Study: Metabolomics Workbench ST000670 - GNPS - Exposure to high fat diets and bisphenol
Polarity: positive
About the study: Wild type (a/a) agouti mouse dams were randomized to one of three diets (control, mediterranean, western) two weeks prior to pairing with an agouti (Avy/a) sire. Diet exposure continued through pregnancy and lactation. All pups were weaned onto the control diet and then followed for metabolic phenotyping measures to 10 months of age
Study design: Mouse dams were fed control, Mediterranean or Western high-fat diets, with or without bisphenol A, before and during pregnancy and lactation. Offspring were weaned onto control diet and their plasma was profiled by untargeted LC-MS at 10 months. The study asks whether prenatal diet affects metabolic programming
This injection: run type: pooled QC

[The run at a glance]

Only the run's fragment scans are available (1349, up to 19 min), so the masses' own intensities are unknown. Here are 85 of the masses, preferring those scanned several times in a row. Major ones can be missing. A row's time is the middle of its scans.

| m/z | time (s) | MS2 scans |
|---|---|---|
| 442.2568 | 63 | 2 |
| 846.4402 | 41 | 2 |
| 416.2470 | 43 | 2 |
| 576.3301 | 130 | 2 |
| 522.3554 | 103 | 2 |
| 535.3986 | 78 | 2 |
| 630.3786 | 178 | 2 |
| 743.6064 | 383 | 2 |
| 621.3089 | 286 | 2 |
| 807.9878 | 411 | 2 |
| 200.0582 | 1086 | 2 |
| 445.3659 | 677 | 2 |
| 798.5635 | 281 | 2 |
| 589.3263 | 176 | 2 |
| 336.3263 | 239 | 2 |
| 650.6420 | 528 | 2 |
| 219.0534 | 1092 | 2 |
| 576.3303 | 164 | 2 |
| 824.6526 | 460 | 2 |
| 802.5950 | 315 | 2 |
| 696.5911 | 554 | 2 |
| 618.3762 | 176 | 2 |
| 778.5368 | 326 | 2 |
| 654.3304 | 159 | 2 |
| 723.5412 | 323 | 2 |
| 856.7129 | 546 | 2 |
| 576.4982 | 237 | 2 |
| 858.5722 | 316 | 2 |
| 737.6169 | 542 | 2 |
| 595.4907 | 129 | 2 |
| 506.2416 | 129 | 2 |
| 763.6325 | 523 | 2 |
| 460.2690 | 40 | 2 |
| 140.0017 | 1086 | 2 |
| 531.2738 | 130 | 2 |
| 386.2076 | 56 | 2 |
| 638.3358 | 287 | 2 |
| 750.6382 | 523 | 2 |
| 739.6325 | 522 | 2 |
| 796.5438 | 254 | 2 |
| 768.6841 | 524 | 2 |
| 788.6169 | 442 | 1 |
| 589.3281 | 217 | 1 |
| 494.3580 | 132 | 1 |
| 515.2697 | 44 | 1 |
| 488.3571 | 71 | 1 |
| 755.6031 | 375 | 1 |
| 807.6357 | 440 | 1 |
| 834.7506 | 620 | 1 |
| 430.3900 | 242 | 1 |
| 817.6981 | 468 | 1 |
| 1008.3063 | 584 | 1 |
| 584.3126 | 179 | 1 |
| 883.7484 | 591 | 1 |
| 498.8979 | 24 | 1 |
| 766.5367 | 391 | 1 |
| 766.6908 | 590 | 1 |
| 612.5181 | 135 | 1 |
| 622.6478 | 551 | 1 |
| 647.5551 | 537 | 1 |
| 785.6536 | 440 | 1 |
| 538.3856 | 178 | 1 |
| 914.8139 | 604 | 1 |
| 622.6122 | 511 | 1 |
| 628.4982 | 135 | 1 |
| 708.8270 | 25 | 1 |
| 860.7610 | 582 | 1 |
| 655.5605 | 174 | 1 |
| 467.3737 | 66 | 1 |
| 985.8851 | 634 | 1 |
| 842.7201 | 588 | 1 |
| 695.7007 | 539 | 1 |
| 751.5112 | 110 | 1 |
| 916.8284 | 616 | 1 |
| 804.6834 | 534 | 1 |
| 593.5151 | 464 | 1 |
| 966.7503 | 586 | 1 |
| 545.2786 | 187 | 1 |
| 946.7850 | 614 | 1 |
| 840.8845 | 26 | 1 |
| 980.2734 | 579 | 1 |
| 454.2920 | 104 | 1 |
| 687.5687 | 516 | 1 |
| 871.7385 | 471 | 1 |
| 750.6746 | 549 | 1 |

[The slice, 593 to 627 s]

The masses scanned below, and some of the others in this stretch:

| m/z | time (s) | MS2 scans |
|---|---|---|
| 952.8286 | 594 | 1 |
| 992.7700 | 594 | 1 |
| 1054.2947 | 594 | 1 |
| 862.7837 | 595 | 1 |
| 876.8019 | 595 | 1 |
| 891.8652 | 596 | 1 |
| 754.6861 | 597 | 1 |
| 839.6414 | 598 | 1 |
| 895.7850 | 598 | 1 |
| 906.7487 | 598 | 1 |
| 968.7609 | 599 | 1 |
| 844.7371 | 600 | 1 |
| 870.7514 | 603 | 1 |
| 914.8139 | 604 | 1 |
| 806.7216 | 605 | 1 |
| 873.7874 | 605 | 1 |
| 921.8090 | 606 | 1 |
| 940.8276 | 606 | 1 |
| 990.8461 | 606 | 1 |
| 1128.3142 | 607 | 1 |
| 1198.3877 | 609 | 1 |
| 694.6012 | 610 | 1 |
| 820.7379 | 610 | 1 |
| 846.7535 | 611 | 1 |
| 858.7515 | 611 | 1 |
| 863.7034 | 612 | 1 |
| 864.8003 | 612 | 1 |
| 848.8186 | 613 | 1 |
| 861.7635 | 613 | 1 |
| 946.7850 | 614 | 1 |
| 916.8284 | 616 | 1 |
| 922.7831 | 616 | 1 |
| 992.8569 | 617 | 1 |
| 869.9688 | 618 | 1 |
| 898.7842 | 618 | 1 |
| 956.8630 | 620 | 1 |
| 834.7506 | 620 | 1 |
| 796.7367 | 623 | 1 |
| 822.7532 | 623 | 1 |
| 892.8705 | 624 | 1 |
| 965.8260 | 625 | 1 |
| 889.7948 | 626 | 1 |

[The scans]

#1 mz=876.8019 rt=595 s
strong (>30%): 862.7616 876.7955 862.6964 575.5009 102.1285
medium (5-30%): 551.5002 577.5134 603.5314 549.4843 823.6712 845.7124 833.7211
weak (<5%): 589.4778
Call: Ion formula C55H106NO6+; adduct and structure open. This scan alone may not settle the call.

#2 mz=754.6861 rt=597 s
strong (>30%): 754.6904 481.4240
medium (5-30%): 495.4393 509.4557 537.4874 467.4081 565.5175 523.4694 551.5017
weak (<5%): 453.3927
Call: [M+NH4]+ of TG 43:0, C46H88O6 (rule-based lipid annotation). Only the total of carbons and double bonds is known.
Assigned peaks: 754.6904: C46H92NO6+ precursor; 565.5175: C36H69O4+; 551.5017: C35H67O4+; 537.4874: C34H65O4+; 523.4694: C33H63O4+; 509.4557: C32H61O4+; 495.4393: C31H59O4+; 481.4240: C30H57O4+; 467.4081: C29H55O4+; 453.3927: C28H53O4+

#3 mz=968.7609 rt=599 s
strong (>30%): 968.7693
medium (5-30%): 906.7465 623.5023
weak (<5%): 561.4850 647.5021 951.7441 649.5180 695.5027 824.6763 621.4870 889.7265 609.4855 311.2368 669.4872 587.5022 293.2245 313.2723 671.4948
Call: Likely formula C63H98O6 ([M+NH4]+, ion C63H102NO6+). Likely class: Glycerolipids. This scan alone may not settle the call.
Assigned peaks: 968.7693: C63H102NO6+ precursor; 951.7441: C63H99O6+; 906.7465: C62H98O4+•; 889.7265: C58H97O6+; 824.6763: C52H90NO6+; 695.5027: C47H67O4+; 669.4872: C45H65O4+; 649.5180: C43H69O4+; 647.5021: C43H67O4+; 623.5023: C41H67O4+; 621.4870: C41H65O4+; 609.4855: C40H65O4+; 561.4850: C36H65O4+; 311.2368: C22H31O+

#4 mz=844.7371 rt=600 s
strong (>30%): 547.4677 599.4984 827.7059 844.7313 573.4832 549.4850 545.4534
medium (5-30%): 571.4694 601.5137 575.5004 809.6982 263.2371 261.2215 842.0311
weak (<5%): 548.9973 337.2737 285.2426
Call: Level 4: C53H98NO6+.
Assigned peaks: 844.7313: C53H98NO6+ precursor; 809.6982: C53H93O5+; 575.5004: C37H67O4+; 571.4694: C37H63O4+; 549.4850: C35H65O4+; 545.4534: C35H61O4+; 263.2371: C18H31O+; 261.2215: C18H29O+

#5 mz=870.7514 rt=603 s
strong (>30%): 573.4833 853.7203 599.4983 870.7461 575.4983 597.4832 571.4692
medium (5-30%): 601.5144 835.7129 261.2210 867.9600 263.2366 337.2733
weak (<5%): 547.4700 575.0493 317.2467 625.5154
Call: Precursor ion composition C55H100NO6+; no structure assigned.
Assigned peaks: 870.7461: C55H100NO6+ precursor; 835.7129: C55H95O5+; 571.4692: C37H63O4+; 337.2733: C21H37O3+; 263.2366: C18H31O+; 261.2210: C18H29O+

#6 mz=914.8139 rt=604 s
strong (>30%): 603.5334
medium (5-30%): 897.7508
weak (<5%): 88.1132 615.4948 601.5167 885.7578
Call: Likely formula C58H104O6 ([M+NH4]+, ion C58H108NO6+). Likely class: Glycerolipids.
Assigned peaks: 615.4948: C39H67O5+; 603.5334: C39H71O4+; 601.5167: C39H69O4+

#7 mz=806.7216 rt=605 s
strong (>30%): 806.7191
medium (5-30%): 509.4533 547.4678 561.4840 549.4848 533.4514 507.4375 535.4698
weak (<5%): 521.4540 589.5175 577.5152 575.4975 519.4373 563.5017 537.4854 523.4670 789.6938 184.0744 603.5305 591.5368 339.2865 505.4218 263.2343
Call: [M+NH4]+ of TG 47:2, C50H92O6 (rule-based lipid annotation).
Assigned peaks: 806.7191: C50H96NO6+ precursor; 789.6938: C50H93O6+; 589.5175: C38H69O4+; 563.5017: C36H67O4+; 549.4848: C35H65O4+; 537.4854: C34H65O4+; 535.4698: C34H63O4+; 521.4540: C33H61O4+; 509.4533: C32H61O4+

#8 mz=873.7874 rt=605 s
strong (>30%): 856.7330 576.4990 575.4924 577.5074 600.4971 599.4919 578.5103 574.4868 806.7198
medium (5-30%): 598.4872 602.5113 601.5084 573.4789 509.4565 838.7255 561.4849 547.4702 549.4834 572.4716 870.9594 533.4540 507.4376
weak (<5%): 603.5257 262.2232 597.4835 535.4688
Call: Tentative composition C56H105O6+. Another ion of the same compound would help confirm this.

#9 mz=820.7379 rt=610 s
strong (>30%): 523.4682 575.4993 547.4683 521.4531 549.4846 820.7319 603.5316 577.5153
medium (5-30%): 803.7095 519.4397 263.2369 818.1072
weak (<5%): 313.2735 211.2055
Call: Lipid: TG 48:2 (C51H94O6, [M+NH4]+). Sum composition; the individual chains are not resolved.
Assigned peaks: 820.7319: C51H98NO6+ precursor; 803.7095: C51H95O6+; 603.5316: C39H71O4+; 549.4846: C35H65O4+; 519.4397: C33H59O4+; 263.2369: C18H31O+

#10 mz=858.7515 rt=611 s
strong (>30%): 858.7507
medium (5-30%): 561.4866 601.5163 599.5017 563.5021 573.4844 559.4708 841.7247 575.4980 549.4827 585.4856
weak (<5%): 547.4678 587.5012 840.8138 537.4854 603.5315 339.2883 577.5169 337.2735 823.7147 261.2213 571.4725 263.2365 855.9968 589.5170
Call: Lipid: TG 51:4 (C54H96O6, [M+NH4]+). Only the total of carbons and double bonds is known.
Assigned peaks: 858.7507: C54H100NO6+ precursor; 841.7247: C54H97O6+; 823.7147: C54H95O5+; 603.5315: C39H71O4+; 601.5163: C39H69O4+; 599.5017: C39H67O4+; 587.5012: C38H67O4+; 585.4856: C38H65O4+; 577.5169: C37H69O4+; 573.4844: C37H65O4+; 571.4725: C37H63O4+; 563.5021: C36H67O4+; 561.4866: C36H65O4+; 559.4708: C36H63O4+; 537.4854: C34H65O4+; 339.2883: C21H39O3+; 337.2735: C21H37O3+; 263.2365: C18H31O+; 261.2213: C18H29O+

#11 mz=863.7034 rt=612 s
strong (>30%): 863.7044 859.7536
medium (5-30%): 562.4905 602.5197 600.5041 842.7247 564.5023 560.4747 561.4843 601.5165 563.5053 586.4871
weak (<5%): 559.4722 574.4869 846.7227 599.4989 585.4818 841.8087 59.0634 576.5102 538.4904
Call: Elutes with scan 10, and together they fit one molecule, C54H96O6, as [M+NH4]+ there and [M+Na]+ here. The ion is then C54H96NaO6+.

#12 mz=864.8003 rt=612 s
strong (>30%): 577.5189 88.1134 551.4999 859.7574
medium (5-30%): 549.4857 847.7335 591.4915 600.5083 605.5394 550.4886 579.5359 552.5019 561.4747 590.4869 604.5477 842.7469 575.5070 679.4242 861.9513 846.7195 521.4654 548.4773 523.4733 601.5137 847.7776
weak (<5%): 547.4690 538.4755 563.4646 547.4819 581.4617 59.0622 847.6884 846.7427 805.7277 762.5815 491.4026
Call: Formula only (level 4): ion C54H106NO6+; adduct uncertain.
Assigned peaks: 847.7776: C54H103O6+; 805.7277: C51H97O6+; 605.5394: C38H71NO4+•; 604.5477: C35H74NO6+; 579.5359: C37H71O4+; 577.5189: C37H69O4+; 549.4857: C35H65O4+; 523.4733: C33H63O4+

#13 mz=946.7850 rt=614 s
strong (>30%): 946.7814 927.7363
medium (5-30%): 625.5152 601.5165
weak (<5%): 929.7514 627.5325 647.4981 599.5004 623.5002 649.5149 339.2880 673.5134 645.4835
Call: Level 3: TG 58:9 | C61H100O6 | [M+NH4]+. Sum composition; the individual chains are not resolved.
Assigned peaks: 946.7814: C61H104NO6+ precursor; 627.5325: C41H71O4+; 625.5152: C41H69O4+; 623.5002: C41H67O4+; 601.5165: C39H69O4+; 599.5004: C39H67O4+

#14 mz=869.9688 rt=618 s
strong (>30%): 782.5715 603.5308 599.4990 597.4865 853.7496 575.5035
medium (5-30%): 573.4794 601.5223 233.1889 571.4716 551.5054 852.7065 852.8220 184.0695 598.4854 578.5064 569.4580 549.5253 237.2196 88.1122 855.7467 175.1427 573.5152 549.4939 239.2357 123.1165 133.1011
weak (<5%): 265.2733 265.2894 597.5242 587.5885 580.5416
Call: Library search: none. No confident formula. Low-mass fragments fit 133.1011 C10H13+, 123.1165 C9H15+, 88.1122 C5H14N+.

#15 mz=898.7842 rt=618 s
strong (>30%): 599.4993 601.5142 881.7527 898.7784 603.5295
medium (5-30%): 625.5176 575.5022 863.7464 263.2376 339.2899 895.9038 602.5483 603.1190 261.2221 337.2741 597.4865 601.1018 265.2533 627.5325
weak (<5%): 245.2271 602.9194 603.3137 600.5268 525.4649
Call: Formula only (level 4): ion C57H104NO6+; adduct uncertain.
Assigned peaks: 898.7784: C57H104NO6+ precursor; 863.7464: C57H99O5+; 627.5325: C41H71O4+; 625.5176: C41H69O4+; 597.4865: C39H65O4+; 575.5022: C37H67O4+; 339.2899: C21H39O3+; 337.2741: C21H37O3+; 265.2533: C18H33O+; 263.2376: C18H31O+; 261.2221: C18H29O+

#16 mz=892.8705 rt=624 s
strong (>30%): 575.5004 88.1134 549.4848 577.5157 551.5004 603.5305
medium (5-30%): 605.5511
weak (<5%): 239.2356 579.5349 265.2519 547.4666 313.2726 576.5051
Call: Tentative composition C57H114NO5+.

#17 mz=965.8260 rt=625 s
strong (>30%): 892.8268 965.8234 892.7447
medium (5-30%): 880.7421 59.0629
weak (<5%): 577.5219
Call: Tentative composition C61H109N2O6+. Another ion of the same compound would help confirm this.
Assigned peaks: 965.8234: C61H109N2O6+ precursor; 892.7447: C57H98NO6+; 880.7421: C56H98NO6+; 577.5219: C37H69O4+

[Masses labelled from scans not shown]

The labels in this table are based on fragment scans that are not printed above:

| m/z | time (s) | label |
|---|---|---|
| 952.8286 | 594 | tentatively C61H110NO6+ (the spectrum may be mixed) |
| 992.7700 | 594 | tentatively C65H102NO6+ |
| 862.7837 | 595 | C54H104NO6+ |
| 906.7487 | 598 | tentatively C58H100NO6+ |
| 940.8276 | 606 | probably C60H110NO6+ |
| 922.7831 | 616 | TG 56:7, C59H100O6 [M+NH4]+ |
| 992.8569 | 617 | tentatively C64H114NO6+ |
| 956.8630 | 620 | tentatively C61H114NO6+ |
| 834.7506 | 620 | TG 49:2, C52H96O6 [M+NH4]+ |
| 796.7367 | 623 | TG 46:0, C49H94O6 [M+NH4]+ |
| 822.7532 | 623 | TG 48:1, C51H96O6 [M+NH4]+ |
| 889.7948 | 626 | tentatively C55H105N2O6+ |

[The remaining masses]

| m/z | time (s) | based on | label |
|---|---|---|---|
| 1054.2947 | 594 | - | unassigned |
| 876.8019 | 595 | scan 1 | probably C55H106NO6+ |
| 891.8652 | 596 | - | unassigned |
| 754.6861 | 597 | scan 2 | TG 43:0, C46H88O6 [M+NH4]+ |
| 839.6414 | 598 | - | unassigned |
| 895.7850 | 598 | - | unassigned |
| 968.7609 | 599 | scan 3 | probably C63H98O6 [M+NH4]+ |
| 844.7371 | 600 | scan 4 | C53H98NO6+ |
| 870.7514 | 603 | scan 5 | C55H100NO6+ |
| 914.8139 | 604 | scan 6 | probably C58H104O6 [M+NH4]+ |
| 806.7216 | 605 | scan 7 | TG 47:2, C50H92O6 [M+NH4]+ |
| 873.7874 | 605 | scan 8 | tentatively C56H105O6+ |
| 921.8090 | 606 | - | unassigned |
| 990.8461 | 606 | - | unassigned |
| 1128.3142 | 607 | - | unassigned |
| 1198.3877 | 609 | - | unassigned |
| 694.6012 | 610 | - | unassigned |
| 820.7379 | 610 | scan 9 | TG 48:2, C51H94O6 [M+NH4]+ |
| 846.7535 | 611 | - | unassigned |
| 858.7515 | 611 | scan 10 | TG 51:4, C54H96O6 [M+NH4]+ |
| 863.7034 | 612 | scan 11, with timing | probably [M+Na]+ of the molecule that gives 858.7515 (TG 51:4) |
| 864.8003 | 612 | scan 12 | C54H106NO6+ |
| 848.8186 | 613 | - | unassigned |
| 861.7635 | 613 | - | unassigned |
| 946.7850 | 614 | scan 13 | TG 58:9, C61H100O6 [M+NH4]+ |
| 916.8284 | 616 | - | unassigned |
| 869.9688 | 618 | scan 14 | unassigned |
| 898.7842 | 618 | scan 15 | C57H104NO6+ |
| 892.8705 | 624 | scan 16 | tentatively C57H114NO5+ |
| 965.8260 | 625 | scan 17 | tentatively C61H109N2O6+ |

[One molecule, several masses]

- At 611 s, 2 masses probably come from one molecule, TG 51:4 (C54H96O6): 858.7515 [M+NH4]+ and 863.7034 [M+Na]+.